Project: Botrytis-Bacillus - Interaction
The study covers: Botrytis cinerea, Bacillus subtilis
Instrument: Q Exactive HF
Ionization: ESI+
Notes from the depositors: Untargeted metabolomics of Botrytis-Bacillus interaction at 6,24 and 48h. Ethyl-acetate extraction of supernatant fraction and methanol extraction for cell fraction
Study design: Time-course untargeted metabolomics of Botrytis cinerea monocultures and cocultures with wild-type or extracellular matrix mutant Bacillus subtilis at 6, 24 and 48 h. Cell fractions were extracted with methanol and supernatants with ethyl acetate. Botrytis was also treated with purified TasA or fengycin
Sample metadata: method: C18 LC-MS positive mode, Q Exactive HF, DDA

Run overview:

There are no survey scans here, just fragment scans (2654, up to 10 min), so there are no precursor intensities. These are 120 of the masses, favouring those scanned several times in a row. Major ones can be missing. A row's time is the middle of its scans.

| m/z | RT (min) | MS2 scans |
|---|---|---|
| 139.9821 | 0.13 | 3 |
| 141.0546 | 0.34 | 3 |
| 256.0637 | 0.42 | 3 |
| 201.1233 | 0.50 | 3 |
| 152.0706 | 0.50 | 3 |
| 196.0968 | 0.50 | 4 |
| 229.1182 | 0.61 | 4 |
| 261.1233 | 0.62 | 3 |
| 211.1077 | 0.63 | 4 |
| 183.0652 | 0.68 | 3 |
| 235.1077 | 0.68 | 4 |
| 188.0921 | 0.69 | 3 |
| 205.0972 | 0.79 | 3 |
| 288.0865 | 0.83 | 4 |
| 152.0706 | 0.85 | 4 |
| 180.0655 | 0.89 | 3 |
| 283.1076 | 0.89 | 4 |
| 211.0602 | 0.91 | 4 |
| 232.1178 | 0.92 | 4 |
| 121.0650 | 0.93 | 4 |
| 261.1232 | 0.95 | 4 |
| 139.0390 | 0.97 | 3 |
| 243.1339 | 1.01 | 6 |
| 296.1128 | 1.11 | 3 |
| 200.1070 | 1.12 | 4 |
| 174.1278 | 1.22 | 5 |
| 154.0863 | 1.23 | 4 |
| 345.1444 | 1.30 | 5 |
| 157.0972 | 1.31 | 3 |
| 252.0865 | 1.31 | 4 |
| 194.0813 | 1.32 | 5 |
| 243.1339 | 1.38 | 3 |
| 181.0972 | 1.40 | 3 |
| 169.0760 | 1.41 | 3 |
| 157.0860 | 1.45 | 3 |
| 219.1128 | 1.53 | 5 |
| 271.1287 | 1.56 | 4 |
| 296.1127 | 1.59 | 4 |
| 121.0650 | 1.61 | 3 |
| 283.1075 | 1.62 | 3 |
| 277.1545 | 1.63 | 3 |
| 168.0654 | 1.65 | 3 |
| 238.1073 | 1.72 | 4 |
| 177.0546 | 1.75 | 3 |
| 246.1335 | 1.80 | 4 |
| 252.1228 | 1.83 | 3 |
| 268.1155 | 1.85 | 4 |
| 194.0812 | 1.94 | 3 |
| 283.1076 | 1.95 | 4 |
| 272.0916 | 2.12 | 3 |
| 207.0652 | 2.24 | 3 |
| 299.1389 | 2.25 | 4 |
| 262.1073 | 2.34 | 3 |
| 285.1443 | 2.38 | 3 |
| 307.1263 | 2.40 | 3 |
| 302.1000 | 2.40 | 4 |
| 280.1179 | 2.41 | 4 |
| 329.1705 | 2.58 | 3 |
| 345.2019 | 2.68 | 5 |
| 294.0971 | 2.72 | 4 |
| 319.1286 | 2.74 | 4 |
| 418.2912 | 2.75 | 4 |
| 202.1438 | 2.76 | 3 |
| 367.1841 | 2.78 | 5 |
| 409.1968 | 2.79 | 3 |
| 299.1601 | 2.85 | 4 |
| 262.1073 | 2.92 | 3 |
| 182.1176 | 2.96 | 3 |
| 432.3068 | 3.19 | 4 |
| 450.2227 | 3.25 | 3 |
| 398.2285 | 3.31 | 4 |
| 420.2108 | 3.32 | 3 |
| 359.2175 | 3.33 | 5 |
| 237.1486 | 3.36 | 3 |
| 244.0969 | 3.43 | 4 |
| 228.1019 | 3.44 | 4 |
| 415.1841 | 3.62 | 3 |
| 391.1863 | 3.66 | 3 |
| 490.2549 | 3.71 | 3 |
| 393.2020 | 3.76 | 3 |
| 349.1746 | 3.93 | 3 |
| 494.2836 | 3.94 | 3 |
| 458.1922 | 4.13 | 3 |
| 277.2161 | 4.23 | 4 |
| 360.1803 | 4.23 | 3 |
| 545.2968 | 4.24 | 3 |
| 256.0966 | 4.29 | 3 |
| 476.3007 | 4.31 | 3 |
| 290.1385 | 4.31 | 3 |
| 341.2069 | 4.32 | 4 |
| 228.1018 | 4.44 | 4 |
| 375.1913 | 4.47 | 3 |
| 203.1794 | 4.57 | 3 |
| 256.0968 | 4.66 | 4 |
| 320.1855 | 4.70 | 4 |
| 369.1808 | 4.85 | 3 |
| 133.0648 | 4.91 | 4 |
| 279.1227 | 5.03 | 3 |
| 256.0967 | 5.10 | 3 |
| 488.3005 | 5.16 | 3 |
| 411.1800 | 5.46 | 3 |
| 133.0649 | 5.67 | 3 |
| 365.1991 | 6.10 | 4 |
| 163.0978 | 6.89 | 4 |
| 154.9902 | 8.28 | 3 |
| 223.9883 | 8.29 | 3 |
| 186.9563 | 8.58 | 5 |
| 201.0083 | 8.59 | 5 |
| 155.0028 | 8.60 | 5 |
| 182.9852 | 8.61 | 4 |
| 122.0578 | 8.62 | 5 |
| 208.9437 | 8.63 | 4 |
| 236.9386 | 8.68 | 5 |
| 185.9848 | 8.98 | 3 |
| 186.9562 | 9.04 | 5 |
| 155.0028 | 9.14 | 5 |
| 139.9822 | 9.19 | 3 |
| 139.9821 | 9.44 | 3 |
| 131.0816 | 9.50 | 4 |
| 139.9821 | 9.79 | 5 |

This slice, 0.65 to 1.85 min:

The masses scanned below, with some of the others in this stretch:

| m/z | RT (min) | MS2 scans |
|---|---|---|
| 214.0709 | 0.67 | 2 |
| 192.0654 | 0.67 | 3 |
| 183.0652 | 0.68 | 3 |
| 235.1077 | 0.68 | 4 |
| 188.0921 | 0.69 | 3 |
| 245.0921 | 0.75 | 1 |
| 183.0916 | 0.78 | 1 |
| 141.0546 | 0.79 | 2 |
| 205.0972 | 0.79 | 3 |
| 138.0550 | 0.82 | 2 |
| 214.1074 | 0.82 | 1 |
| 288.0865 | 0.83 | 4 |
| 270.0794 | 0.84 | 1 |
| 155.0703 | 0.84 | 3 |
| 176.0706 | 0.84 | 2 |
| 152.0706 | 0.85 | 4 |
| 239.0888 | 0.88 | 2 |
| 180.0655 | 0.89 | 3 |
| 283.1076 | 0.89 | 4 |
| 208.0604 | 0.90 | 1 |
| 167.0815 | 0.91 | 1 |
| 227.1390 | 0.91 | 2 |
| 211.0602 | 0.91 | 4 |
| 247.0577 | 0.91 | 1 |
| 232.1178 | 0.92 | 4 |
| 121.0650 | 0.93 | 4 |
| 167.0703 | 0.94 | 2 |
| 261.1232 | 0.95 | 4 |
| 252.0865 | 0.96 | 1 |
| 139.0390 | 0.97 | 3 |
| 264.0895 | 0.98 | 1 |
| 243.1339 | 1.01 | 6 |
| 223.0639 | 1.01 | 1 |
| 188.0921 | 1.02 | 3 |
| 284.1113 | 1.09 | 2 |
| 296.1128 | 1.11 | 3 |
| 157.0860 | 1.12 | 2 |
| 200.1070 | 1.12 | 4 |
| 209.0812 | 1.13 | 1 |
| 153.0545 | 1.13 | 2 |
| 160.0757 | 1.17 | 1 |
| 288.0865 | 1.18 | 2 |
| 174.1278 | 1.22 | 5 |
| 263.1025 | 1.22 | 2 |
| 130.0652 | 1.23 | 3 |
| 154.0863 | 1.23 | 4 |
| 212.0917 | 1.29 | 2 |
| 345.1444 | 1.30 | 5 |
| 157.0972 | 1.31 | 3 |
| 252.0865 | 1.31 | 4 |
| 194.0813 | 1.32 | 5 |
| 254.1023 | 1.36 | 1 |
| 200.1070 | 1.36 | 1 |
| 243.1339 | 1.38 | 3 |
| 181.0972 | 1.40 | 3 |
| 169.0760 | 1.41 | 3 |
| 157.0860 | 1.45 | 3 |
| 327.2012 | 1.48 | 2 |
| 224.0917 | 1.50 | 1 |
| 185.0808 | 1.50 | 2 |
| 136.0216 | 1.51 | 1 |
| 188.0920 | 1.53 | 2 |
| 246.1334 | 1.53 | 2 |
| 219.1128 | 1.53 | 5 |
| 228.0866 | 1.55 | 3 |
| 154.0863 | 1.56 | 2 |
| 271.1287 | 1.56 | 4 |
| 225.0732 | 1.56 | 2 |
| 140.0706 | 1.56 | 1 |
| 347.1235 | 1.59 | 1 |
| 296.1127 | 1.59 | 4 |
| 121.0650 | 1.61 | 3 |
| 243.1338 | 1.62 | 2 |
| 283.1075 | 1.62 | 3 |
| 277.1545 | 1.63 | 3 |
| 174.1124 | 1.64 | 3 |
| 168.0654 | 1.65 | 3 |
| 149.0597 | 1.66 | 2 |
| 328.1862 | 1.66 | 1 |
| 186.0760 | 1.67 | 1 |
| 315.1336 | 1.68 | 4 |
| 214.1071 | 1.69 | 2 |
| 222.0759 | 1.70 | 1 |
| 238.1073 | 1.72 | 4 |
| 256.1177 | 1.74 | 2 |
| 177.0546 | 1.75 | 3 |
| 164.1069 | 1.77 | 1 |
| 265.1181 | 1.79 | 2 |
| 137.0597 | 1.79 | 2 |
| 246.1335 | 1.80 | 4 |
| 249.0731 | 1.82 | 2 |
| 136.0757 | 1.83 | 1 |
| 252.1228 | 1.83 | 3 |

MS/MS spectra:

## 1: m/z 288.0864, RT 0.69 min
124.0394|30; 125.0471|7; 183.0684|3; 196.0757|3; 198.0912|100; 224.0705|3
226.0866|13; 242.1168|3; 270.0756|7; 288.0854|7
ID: C15H14NO5+; most likely C15H13NO5 as [M+H]+. No structure assigned. Estimated probability 0.88.
Peaks: 288.0854 precursor; 270.0756 C15H12NO4+ (loss of H2O); 226.0866 C14H12NO2+ (loss of CH2O3); 198.0912 C13H12NO+ (loss of C2H2O4); 124.0394 C6H6NO2+

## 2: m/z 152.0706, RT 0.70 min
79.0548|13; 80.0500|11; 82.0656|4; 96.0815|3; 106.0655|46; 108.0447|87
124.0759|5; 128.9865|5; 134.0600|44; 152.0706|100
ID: The ion is C8H10NO2+. Possibly formed in the source. Estimated probability 1.00.
Peaks: 152.0706 precursor; 134.0600 C8H8NO+ (loss of H2O); 124.0759 C7H10NO+ (loss of CO); 108.0447 C6H6NO+ (loss of C2H4O); 106.0655 C7H8N+ (loss of CH2O2); 82.0656 C5H8N+ (loss of C3H2O2); 80.0500 C5H6N+ (loss of C3H4O2); 79.0548 C6H7+ (loss of C2H3NO2)

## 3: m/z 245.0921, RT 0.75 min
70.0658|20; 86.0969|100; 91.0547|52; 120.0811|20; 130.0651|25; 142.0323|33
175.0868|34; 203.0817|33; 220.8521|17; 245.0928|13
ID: The ion is C13H13N2O3+. Possibly formed in the source. Estimated probability 0.99.
Peaks: 245.0928 precursor; 203.0817 C11H11N2O2+ (loss of C2H2O); 175.0868 C10H11N2O+ (loss of C3H2O2); 130.0651 C9H8N+; 120.0811 C8H10N+; 91.0547 C7H7+; 70.0658 C4H8N+

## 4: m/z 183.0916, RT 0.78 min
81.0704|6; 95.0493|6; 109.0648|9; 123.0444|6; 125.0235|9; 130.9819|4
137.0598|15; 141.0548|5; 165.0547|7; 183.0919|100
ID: Low-mass fragments fit 81.0704 C6H9+.

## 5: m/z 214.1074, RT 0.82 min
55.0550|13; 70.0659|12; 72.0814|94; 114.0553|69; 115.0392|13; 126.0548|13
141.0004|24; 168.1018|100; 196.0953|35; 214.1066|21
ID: [M+H]+ of C10H15NO4; a weak lead is 3-oxo-C6-homoserine lactone, CCCC(=O)CC(=O)NC1CCOC1=O or something close to it. Estimated probability 0.68. Class: Carboxylic acids and derivatives. This scan alone may not settle the call.
Structure candidates for C10H15NO4 [M+H]+, most likely first: 3-oxo-C6-homoserine lactone, CCCC(=O)CC(=O)NC1CCOC1=O, p=0.47; C#CCCCC(=O)NC(C(=O)O)C(C)O (in silico), p=0.05; 5-oxo-N-[(3S)-2-oxooxolan-3-yl]hexanamide, CC(=O)CCCC(=O)NC1CCOC1=O, p=0.05; 4-methyl-3-oxo-N-[(3S)-2-oxooxolan-3-yl]pentanamide, CC(C)C(=O)CC(=O)NC1CCOC1=O, p=0.04; not listed, p=0.39
Peaks: 214.1066 precursor; 168.1018 C9H14NO2+ (loss of CH2O2); 126.0548 C6H8NO2+ (loss of C4H8O2); 115.0392 C5H7O3+ (loss of C5H9NO); 114.0553 C5H8NO2+; 72.0814 C4H10N+; 70.0659 C4H8N+; 55.0550 C4H7+

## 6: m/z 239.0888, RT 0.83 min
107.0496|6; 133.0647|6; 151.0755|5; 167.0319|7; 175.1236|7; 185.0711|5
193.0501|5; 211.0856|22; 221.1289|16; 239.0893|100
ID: Tentative composition C10H16NaO5+. The call may need more than this one scan.

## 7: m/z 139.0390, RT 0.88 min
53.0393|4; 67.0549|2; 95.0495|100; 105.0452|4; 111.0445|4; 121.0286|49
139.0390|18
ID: The ion is C7H7O3+. Estimated probability 1.00. Class: Benzene and substituted derivatives.
Peaks: 139.0390 precursor; 121.0286 C7H5O2+ (loss of H2O); 95.0495 C6H7O+ (loss of CO2); 53.0393 C4H5+ (loss of C3H2O3)

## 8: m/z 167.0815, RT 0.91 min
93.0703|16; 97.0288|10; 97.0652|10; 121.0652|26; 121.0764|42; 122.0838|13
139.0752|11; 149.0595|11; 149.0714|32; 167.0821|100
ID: Tentative composition C8H11N2O2+. The call may need more than this one scan. Estimated probability 0.84.
Peaks: 167.0821 precursor; 149.0714 C8H9N2O+ (loss of H2O); 122.0838 C7H10N2+•; 121.0764 C7H9N2+ (loss of CH2O2); 97.0652 C6H9O+ (loss of C2H2N2O); 97.0288 C5H5O2+ (loss of C3H6N2); 93.0703 C7H9+ (loss of CH2N2O2)

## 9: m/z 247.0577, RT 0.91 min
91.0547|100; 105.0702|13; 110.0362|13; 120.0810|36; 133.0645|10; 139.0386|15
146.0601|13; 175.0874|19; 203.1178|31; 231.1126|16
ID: Low-mass fragments fit 105.0702 C8H9+, 91.0547 C7H7+. Commonly read as 91.0547 (benzyl or tropylium), though other structures fit.

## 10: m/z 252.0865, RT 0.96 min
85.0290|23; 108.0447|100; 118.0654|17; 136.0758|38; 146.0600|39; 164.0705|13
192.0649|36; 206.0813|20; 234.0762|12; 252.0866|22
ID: C12H14NO5+; most likely C12H13NO5 as [M+H]+. No structure assigned. Estimated probability 0.81.
Peaks: 252.0866 precursor; 234.0762 C12H12NO4+ (loss of H2O); 206.0813 C11H12NO3+ (loss of CH2O2); 192.0649 C10H10NO3+ (loss of C2H4O2); 164.0705 C9H10NO2+ (loss of C3H4O3); 146.0600 C9H8NO+; 136.0758 C8H10NO+; 118.0654 C8H8N+; 108.0447 C6H6NO+; 85.0290 C4H5O2+

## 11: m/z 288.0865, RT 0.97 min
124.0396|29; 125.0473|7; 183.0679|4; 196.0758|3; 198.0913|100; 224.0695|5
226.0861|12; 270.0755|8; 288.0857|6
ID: C15H14NO5+; most likely C15H13NO5 as [M+H]+. No structure assigned. Estimated probability 0.88.
Peaks: 288.0857 precursor; 226.0861 C14H12NO2+ (loss of CH2O3); 198.0913 C13H12NO+ (loss of C2H2O4); 124.0396 C6H6NO2+

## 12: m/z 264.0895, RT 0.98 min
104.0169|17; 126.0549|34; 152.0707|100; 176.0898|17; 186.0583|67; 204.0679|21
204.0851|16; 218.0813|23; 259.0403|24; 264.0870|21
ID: Losses from the precursor: C2H4O2 to 204.0679. Low-mass fragments fit 126.0549 C6H8NO2+. Candidate ion formulas, none certain: C10H18NO5S+, score 0.16.

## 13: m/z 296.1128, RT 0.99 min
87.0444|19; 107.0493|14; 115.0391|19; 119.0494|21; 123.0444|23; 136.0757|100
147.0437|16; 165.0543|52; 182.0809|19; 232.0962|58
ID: C14H18NO6+; most likely C14H17NO6 as [M+H]+. No structure assigned. Estimated probability 0.98. Class: Carboxylic acids and derivatives.
Structure candidates for C14H17NO6 [M+H]+, most likely first: CC(CC(=O)O)C(=O)NC(Cc1ccc(O)cc1)C(=O)O, p=0.18; O=C(O)CCCC(=O)NC(Cc1ccc(O)cc1)C(=O)O (in silico), p=0.12; not listed, p=0.70
Peaks: 182.0809 C9H12NO3+; 165.0543 C9H9O3+; 147.0437 C9H7O2+; 136.0757 C8H10NO+; 123.0444 C7H7O2+; 119.0494 C8H7O+; 115.0391 C5H7O3+; 107.0493 C7H7O+; 87.0444 C4H7O2+

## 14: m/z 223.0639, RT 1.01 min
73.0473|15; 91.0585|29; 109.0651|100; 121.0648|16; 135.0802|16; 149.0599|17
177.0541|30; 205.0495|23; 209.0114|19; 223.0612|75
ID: Low-mass fragments fit 121.0648 C8H9O+, 109.0651 C7H9O+.

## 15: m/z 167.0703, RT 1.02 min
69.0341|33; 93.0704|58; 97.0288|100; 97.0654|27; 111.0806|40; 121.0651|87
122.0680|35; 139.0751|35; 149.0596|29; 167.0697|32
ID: The ion is C9H11O3+. Estimated probability 1.00.
Peaks: 167.0697 precursor; 149.0596 C9H9O2+ (loss of H2O); 139.0751 C8H11O2+ (loss of CO); 121.0651 C8H9O+ (loss of CH2O2); 111.0806 C7H11O+ (loss of C2O2); 97.0654 C6H9O+ (loss of C3H2O2); 97.0288 C5H5O2+ (loss of C4H6O); 93.0704 C7H9+ (loss of C2H2O3); 69.0341 C4H5O+ (loss of C5H6O2)

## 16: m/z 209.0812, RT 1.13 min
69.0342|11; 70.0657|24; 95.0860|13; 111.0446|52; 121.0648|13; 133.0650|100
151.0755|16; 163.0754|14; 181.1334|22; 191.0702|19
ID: The ion is best explained as C11H13O4+.
Peaks: 191.0702 C11H11O3+ (loss of H2O); 163.0754 C10H11O2+ (loss of CH2O2); 151.0755 C9H11O2+ (loss of C2H2O2); 133.0650 C9H9O+ (loss of C2H4O3); 121.0648 C8H9O+ (loss of C3H4O3); 111.0446 C6H7O2+ (loss of C5H6O2); 95.0860 C7H11+; 69.0342 C4H5O+

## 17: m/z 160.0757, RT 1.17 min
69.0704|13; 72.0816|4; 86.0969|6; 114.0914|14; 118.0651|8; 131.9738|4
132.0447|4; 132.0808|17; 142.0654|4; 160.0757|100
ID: C10H10NO+; most likely C10H9NO as [M+H]+. No structure assigned.

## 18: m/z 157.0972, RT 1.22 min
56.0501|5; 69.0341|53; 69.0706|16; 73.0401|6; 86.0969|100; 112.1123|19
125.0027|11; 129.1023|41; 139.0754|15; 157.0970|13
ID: The ion is C7H13N2O2+. Estimated probability 1.00.
Peaks: 157.0970 precursor; 129.1023 C6H13N2O+ (loss of CO); 86.0969 C5H12N+ (loss of C2HNO2); 73.0401 C2H5N2O+ (loss of C5H8O); 69.0706 C5H9+ (loss of C2H4N2O2); 69.0341 C4H5O+ (loss of C3H8N2O); 56.0501 C3H6N+

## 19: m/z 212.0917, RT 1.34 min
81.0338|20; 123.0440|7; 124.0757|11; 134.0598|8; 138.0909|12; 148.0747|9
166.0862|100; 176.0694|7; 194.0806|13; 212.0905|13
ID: C10H14NO4+; most likely C10H13NO4 as [M+H]+. No structure assigned. Estimated probability 0.89.
Peaks: 212.0905 precursor; 194.0806 C10H12NO3+ (loss of H2O); 166.0862 C9H12NO2+ (loss of CH2O2); 138.0909 C8H12NO+ (loss of C2H2O3); 134.0598 C8H8NO+ (loss of C2H6O3); 124.0757 C7H10NO+ (loss of C3H4O3); 123.0440 C7H7O2+ (loss of C3H7NO2); 81.0338 C5H5O+

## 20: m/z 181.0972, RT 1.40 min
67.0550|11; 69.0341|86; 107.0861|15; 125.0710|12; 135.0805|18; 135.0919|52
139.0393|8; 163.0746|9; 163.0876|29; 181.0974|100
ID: The ion is C9H13N2O2+. Possibly formed in the source. Estimated probability 0.98.
Peaks: 181.0974 precursor; 163.0876 C9H11N2O+ (loss of H2O); 135.0919 C8H11N2+ (loss of CH2O2); 125.0710 C6H9N2O+ (loss of C3H4O); 107.0861 C8H11+ (loss of CH2N2O2); 69.0341 C4H5O+; 67.0550 C5H7+

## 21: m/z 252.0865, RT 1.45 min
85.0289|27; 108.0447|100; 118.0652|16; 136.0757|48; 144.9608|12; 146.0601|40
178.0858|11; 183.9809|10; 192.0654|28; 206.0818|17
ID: C12H14NO5+; most likely C12H13NO5 as [M+H]+. No structure assigned. Estimated probability 0.82.
Peaks: 206.0818 C11H12NO3+ (loss of CH2O2); 192.0654 C10H10NO3+ (loss of C2H4O2); 178.0858 C10H12NO2+ (loss of C2H2O3); 146.0601 C9H8NO+; 136.0757 C8H10NO+; 118.0652 C8H8N+; 108.0447 C6H6NO+; 85.0289 C4H5O2+

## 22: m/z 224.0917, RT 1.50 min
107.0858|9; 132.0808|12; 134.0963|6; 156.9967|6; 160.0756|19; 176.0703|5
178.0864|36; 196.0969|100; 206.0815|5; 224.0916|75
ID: C11H14NO4+; most likely C11H13NO4 as [M+H]+. No structure assigned. Estimated probability 0.85.
Peaks: 224.0916 precursor; 206.0815 C11H12NO3+ (loss of H2O); 196.0969 C10H14NO3+ (loss of CO); 178.0864 C10H12NO2+ (loss of CH2O2); 176.0703 C10H10NO2+ (loss of CH4O2); 160.0756 C10H10NO+ (loss of CH2O2 + H2O); 134.0963 C9H12N+ (loss of C2H2O4); 132.0808 C9H10N+ (loss of C2H4O4); 107.0858 C8H11+

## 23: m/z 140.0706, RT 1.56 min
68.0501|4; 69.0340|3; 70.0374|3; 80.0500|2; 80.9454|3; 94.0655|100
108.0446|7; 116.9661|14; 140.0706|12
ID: The ion is C7H10NO2+. Estimated probability 1.00.
Peaks: 140.0706 precursor; 108.0446 C6H6NO+ (loss of CH4O); 94.0655 C6H8N+ (loss of CH2O2); 68.0501 C4H6N+ (loss of C3H4O2)

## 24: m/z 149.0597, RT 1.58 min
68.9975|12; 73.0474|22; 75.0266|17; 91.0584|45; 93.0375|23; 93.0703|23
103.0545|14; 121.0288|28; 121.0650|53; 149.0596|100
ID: The ion is C9H9O2+. Estimated probability 0.99.
Structure candidates for C9H8O2 [M+H]+, most likely first: 4-Chromanone, O=C1CCOc2ccccc21, p=0.26; 3H-1,2-benzodioxepine, C1=Cc2ccccc2OOC1, p=0.03; not listed, p=0.71
Peaks: 149.0596 precursor; 121.0650 C8H9O+ (loss of CO); 121.0288 C7H5O2+ (loss of C2H4); 103.0545 C8H7+ (loss of CH2O2); 93.0703 C7H9+ (loss of C2O2); 68.9975 C3HO2+ (loss of C6H8)

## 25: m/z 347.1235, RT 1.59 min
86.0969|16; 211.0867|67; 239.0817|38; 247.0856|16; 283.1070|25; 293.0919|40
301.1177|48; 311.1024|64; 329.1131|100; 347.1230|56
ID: C17H19N2O6+; most likely C17H18N2O6 as [M+H]+. No structure assigned. Estimated probability 0.97. Class: Harmala alkaloids.
Structure candidates for C17H18N2O6 [M+H]+, most likely first: O=C(O)c1cc2c([nH]c3ccccc32)c(C(O)CC(O)C(O)CO)n1 (in silico), p=0.13; O=C(O)C(O)CC(O)C(O)C(O)c1nccc2c1[nH]c1ccccc12 (in silico), p=0.04; not listed, p=0.83
Peaks: 347.1230 precursor; 329.1131 C17H17N2O5+ (loss of H2O); 311.1024 C17H15N2O4+ (loss of 2 H2O); 293.0919 C17H13N2O3+ (loss of 3 H2O); 239.0817 C14H11N2O2+; 211.0867 C13H11N2O+; 86.0969 C5H12N+

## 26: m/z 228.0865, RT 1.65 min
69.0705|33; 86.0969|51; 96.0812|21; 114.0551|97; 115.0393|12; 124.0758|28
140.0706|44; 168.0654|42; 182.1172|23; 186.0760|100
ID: C10H14NO5+; most likely C10H13NO5 as [M+H]+. No structure assigned. Estimated probability 0.73. Class: Carboxylic acids and derivatives.
Peaks: 186.0760 C8H12NO4+ (loss of C2H2O); 168.0654 C8H10NO3+ (loss of C2H4O2); 140.0706 C7H10NO2+ (loss of C3H4O3); 124.0758 C7H10NO+; 115.0393 C5H7O3+; 114.0551 C5H8NO2+; 96.0812 C6H10N+; 69.0705 C5H9+

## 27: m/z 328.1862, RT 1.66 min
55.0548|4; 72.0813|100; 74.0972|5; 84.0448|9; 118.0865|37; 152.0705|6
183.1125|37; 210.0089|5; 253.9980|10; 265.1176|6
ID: C15H26N3O5+; most likely C15H25N3O5 as [M+H]+. No structure assigned. Estimated probability 0.90.
Structure candidates, most likely first: CC(C)C(NC(=O)C(NC(=O)C1CCC(=O)N1)C(C)C)C(=O)O as [M+H]+ (in silico), p=0.19; Glu-Val-Val, CC(C)C(NC(=O)C(NC(=O)C(N)CCC(=O)O)C(C)C)C(=O)O as [M+H-H2O]+, p=0.11; not listed, p=0.70
Peaks: 183.1125 C9H15N2O2+; 152.0705 C8H10NO2+; 118.0865 C5H12NO2+; 84.0448 C4H6NO+; 74.0972 C4H12N+; 72.0813 C4H10N+; 55.0548 C4H7+

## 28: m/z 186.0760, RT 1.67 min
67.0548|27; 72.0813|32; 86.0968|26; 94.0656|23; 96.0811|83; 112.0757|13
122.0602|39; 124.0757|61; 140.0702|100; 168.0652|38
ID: C8H12NO4+; most likely C8H11NO4 as [M+H]+. No structure assigned. Estimated probability 0.82.
Peaks: 168.0652 C8H10NO3+ (loss of H2O); 140.0702 C7H10NO2+ (loss of CH2O2); 124.0757 C7H10NO+ (loss of CH2O3); 122.0602 C7H8NO+ (loss of CH2O2 + H2O); 112.0757 C6H10NO+ (loss of C2H2O3); 96.0811 C6H10N+ (loss of C2H2O4); 94.0656 C6H8N+ (loss of C2H4O4); 86.0968 C5H12N+ (loss of C3O4); 72.0813 C4H10N+; 67.0548 C5H7+

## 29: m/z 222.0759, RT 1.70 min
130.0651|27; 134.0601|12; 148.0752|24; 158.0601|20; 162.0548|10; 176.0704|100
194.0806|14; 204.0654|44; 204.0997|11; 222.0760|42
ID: C11H12NO4+; most likely C11H11NO4 as [M+H]+. No structure assigned. Estimated probability 0.84.
Peaks: 222.0760 precursor; 204.0654 C11H10NO3+ (loss of H2O); 194.0806 C10H12NO3+ (loss of CO); 176.0704 C10H10NO2+ (loss of CH2O2); 162.0548 C9H8NO2+ (loss of C2H4O2); 158.0601 C10H8NO+ (loss of CH2O2 + H2O); 148.0752 C9H10NO+ (loss of C2H2O3); 134.0601 C8H8NO+ (loss of C3H4O3); 130.0651 C9H8N+ (loss of C2H4O4)

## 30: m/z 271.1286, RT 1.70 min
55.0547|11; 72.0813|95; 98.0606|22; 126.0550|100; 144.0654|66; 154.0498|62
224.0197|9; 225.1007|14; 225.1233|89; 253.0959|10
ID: C12H19N2O5+; most likely C12H18N2O5 as [M+H]+. No structure assigned. Estimated probability 0.96. Class: Carboxylic acids and derivatives.
Peaks: 225.1233 C11H17N2O3+ (loss of CH2O2); 225.1007 C11H15NO4+•; 154.0498 C7H8NO3+; 144.0654 C6H10NO3+; 126.0550 C6H8NO2+; 98.0606 C5H8NO+; 72.0813 C4H10N+; 55.0547 C4H7+

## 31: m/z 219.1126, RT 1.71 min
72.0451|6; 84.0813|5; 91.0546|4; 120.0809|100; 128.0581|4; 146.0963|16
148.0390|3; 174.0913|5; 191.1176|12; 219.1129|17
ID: The ion is C12H15N2O2+. Estimated probability 1.00. Class: Carboxylic acids and derivatives.
Structure candidates for C12H14N2O2 [M+H]+, most likely first: Cyclo(L-Phe-Ala), CC1NC(=O)C(Cc2ccccc2)NC1=O, p=0.46; not listed, p=0.54
Peaks: 219.1129 precursor; 191.1176 C11H15N2O+ (loss of CO); 174.0913 C11H12NO+ (loss of CH3NO); 146.0963 C10H12N+ (loss of C2H3NO2); 120.0809 C8H10N+ (loss of C4H5NO2); 91.0546 C7H7+; 84.0813 C5H10N+; 72.0451 C3H6NO+

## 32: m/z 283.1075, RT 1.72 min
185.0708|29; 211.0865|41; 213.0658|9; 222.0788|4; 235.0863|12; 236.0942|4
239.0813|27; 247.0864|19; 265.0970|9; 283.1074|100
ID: The ion is C16H15N2O3+. Estimated probability 1.00.
Peaks: 283.1074 precursor; 265.0970 C16H13N2O2+ (loss of H2O); 247.0864 C16H11N2O+ (loss of 2 H2O); 239.0813 C14H11N2O2+ (loss of C2H4O); 235.0863 C15H11N2O+ (loss of CH4O2); 222.0788 C14H10N2O+•; 213.0658 C12H9N2O2+ (loss of C4H6O); 211.0865 C13H11N2O+ (loss of C3H4O2); 185.0708 C11H9N2O+ (loss of C5H6O2)

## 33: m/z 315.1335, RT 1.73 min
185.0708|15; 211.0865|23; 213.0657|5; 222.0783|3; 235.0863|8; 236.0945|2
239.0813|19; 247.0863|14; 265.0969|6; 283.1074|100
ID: C17H19N2O4+; most likely C17H18N2O4 as [M+H]+. No structure assigned. Estimated probability 0.99. Class: Harmala alkaloids.
Structure candidates for C17H18N2O4 [M+H]+, most likely first: COC(CC(=O)c1nccc2c1[nH]c1ccccc12)C(O)CO (in silico), p=0.18; not listed, p=0.82
Peaks: 283.1074 C16H15N2O3+ (loss of CH4O); 265.0969 C16H13N2O2+; 247.0863 C16H11N2O+; 239.0813 C14H11N2O2+ (loss of C3H8O2); 235.0863 C15H11N2O+; 213.0657 C12H9N2O2+; 211.0865 C13H11N2O+; 185.0708 C11H9N2O+

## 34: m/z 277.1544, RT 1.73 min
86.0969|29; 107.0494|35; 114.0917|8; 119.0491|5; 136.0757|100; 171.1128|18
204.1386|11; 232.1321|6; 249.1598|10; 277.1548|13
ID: [M+H]+, C15H20N2O3, CC(C)CC1NC(=O)C(Cc2ccc(O)cc2)NC1=O, Cyclo(Tyr-Leu) [level 2] Isomers are not excluded. Compound class: Organic acids and derivatives > Carboxylic acids and derivatives.
Peaks: 277.1548 precursor; 249.1598 C14H21N2O2+ (loss of CO); 204.1386 C13H18NO+ (loss of C2H3NO2); 171.1128 C8H15N2O2+; 136.0757 C8H10NO+; 119.0491 C8H7O+; 114.0917 C6H12NO+; 107.0494 C7H7O+; 86.0969 C5H12N+

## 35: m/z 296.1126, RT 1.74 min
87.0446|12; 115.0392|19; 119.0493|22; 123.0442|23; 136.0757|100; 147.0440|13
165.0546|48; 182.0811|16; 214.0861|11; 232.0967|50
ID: C14H18NO6+; most likely C14H17NO6 as [M+H]+. No structure assigned. Estimated probability 0.99. Class: Carboxylic acids and derivatives.
Structure candidates for C14H17NO6 [M+H]+, most likely first: CC(CC(=O)O)C(=O)NC(Cc1ccc(O)cc1)C(=O)O, p=0.18; O=C(O)CCCC(=O)NC(Cc1ccc(O)cc1)C(=O)O (in silico), p=0.12; not listed, p=0.70
Peaks: 232.0967 C13H14NO3+ (loss of CH2O2 + H2O); 214.0861 C13H12NO2+; 182.0811 C9H12NO3+; 165.0546 C9H9O3+; 147.0440 C9H7O2+; 136.0757 C8H10NO+; 123.0442 C7H7O2+; 119.0493 C8H7O+; 115.0392 C5H7O3+; 87.0446 C4H7O2+

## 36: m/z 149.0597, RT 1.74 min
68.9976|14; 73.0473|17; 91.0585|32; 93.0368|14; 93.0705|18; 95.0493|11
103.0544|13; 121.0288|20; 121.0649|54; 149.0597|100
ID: The ion is C9H9O2+. Estimated probability 1.00.
Peaks: 149.0597 precursor; 121.0649 C8H9O+ (loss of CO); 121.0288 C7H5O2+ (loss of C2H4); 103.0544 C8H7+ (loss of CH2O2); 95.0493 C6H7O+ (loss of C3H2O); 93.0705 C7H9+ (loss of C2O2); 68.9976 C3HO2+ (loss of C6H8)

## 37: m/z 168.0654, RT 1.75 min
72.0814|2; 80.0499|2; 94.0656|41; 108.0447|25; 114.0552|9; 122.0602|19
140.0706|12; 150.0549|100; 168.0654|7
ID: Appears at about the same time as scan 28, and together they fit one molecule, C8H11NO4, as [M+H]+ there and [M+H-H2O]+ here. The ion is then C8H10NO3+.
Peaks: 168.0654 precursor; 150.0549 C8H8NO2+ (loss of H2O); 140.0706 C7H10NO2+ (loss of CO); 122.0602 C7H8NO+ (loss of CH2O2); 114.0552 C5H8NO2+ (loss of C3H2O); 108.0447 C6H6NO+ (loss of C2H4O2); 94.0656 C6H8N+ (loss of C2H2O3)

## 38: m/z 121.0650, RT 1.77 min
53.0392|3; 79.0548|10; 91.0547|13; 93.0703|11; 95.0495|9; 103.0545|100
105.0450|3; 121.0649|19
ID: The ion is C8H9O+. Estimated probability 1.00.
Peaks: 121.0649 precursor; 103.0545 C8H7+ (loss of H2O); 95.0495 C6H7O+ (loss of C2H2); 93.0703 C7H9+ (loss of CO); 91.0547 C7H7+ (loss of CH2O); 79.0548 C6H7+ (loss of C2H2O)

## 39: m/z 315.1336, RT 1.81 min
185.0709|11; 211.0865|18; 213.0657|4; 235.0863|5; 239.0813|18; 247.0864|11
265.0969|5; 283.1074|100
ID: C17H19N2O4+; most likely C17H18N2O4 as [M+H]+. No structure assigned. Estimated probability 0.99.
Structure candidates for C17H18N2O4 [M+H]+, most likely first: COC(CC(=O)c1nccc2c1[nH]c1ccccc12)C(O)CO (in silico), p=0.18; not listed, p=0.82
Peaks: 283.1074 C16H15N2O3+ (loss of CH4O); 265.0969 C16H13N2O2+; 247.0864 C16H11N2O+; 239.0813 C14H11N2O2+ (loss of C3H8O2); 235.0863 C15H11N2O+; 213.0657 C12H9N2O2+; 211.0865 C13H11N2O+; 185.0709 C11H9N2O+

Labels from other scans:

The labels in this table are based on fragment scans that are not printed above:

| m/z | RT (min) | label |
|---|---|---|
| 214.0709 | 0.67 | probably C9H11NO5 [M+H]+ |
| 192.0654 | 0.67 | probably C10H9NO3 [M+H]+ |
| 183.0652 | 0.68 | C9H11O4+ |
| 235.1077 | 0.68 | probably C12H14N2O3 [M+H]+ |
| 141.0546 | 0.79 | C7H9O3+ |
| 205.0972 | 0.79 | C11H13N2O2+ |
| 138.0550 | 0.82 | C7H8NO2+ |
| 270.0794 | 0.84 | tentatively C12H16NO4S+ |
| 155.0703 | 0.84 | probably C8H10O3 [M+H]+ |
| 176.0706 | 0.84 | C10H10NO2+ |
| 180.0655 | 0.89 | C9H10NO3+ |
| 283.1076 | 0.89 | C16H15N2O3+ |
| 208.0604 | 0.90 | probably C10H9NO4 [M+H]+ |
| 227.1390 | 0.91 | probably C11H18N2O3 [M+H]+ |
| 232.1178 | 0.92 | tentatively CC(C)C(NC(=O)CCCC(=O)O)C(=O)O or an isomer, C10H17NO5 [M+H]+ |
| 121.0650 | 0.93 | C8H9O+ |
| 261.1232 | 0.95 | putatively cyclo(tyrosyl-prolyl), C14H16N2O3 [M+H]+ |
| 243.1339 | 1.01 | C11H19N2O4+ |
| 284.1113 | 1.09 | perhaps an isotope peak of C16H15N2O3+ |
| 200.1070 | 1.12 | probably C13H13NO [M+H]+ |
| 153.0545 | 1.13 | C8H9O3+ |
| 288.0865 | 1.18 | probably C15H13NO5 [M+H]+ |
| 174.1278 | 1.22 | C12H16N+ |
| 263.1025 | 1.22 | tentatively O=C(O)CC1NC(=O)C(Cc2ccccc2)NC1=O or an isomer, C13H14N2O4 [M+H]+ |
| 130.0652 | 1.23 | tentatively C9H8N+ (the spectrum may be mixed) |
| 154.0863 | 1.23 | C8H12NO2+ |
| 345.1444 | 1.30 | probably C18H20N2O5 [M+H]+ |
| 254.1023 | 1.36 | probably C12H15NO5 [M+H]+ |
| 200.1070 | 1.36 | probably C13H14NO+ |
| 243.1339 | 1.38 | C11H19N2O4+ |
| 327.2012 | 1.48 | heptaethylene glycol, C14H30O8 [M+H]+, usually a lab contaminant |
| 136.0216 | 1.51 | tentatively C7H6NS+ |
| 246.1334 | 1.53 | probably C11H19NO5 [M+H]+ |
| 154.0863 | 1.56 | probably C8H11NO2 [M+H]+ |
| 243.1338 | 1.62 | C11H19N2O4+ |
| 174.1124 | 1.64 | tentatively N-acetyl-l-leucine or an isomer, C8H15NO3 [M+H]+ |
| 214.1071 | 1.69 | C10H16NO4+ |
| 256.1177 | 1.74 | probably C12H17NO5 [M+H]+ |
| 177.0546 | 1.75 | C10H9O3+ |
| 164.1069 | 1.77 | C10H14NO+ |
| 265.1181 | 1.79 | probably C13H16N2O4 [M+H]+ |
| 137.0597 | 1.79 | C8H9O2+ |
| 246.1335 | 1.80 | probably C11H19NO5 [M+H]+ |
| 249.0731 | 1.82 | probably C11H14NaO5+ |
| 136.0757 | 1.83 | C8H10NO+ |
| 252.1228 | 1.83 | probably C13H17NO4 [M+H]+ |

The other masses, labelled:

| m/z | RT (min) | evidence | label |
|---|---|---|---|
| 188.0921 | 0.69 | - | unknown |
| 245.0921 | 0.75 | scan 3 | C13H13N2O3+ |
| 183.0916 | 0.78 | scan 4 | unknown |
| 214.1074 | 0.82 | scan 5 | tentatively 3-oxo-C6-homoserine lactone or an isomer, C10H15NO4 [M+H]+ |
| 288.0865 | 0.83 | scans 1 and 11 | probably C15H13NO5 [M+H]+ |
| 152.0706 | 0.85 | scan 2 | C8H10NO2+ |
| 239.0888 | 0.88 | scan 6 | tentatively C10H16NaO5+ |
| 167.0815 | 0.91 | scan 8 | tentatively C8H11N2O2+ |
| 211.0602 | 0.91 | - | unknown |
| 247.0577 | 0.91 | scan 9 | unknown |
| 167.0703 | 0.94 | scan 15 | C9H11O3+ |
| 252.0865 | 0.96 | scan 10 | probably C12H13NO5 [M+H]+ |
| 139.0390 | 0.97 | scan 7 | C7H7O3+ |
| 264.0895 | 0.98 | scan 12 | unknown |
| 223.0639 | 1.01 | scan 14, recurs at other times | unknown (perhaps background, or a peak's tail) |
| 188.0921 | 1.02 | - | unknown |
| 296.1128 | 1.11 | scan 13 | probably C14H17NO6 [M+H]+ |
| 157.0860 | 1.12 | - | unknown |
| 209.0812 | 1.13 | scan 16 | C11H13O4+ |
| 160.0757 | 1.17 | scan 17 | probably C10H9NO [M+H]+ |
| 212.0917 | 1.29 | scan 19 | probably C10H13NO4 [M+H]+ |
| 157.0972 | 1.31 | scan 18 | C7H13N2O2+ |
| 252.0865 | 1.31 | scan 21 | probably C12H13NO5 [M+H]+ |
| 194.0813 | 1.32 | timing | probably [M+H-H2O]+ of the molecule that gives 212.0917 (C10H13NO4) |
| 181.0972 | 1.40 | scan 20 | C9H13N2O2+ |
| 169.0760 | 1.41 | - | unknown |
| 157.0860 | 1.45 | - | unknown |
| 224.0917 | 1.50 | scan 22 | probably C11H13NO4 [M+H]+ |
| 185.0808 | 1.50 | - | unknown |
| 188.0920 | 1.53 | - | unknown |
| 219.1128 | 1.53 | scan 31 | C12H15N2O2+ |
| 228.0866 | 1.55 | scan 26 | probably C10H13NO5 [M+H]+ |
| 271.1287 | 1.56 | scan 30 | probably C12H18N2O5 [M+H]+ |
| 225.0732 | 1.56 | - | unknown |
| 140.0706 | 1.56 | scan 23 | C7H10NO2+ |
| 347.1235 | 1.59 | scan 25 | probably C17H18N2O6 [M+H]+ |
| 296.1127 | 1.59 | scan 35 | probably C14H17NO6 [M+H]+ |
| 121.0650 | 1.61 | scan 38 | C8H9O+ |
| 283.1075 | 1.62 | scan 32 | C16H15N2O3+ |
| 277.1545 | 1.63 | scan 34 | putatively Cyclo(Tyr-Leu) or an isomer, C15H20N2O3 [M+H]+ |
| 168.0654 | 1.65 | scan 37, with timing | probably [M+H-H2O]+ of the molecule that gives 186.0760 (C8H11NO4) |
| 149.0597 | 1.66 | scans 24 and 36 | C9H9O2+ |
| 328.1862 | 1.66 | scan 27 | probably C15H25N3O5 [M+H]+ |
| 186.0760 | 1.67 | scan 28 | probably C8H11NO4 [M+H]+ |
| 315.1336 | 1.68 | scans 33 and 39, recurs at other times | probably C17H18N2O4 [M+H]+ (perhaps background, or a peak's tail) |
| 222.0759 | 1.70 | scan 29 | probably C11H11NO4 [M+H]+ |
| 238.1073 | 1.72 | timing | probably [M+H-H2O]+ of the molecule that gives 256.1177 (C12H17NO5) |

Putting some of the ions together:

- At 1.29 min, 2 masses probably come from one molecule, C10H13NO4: 212.0917 [M+H]+ and 194.0813 [M+H-H2O]+.
- At 1.67 min, 2 masses probably come from one molecule, C8H11NO4: 186.0760 [M+H]+ and 168.0654 [M+H-H2O]+.
- At 1.74 min, 2 masses probably come from one molecule, C12H17NO5: 256.1177 [M+H]+ and 238.1073 [M+H-H2O]+.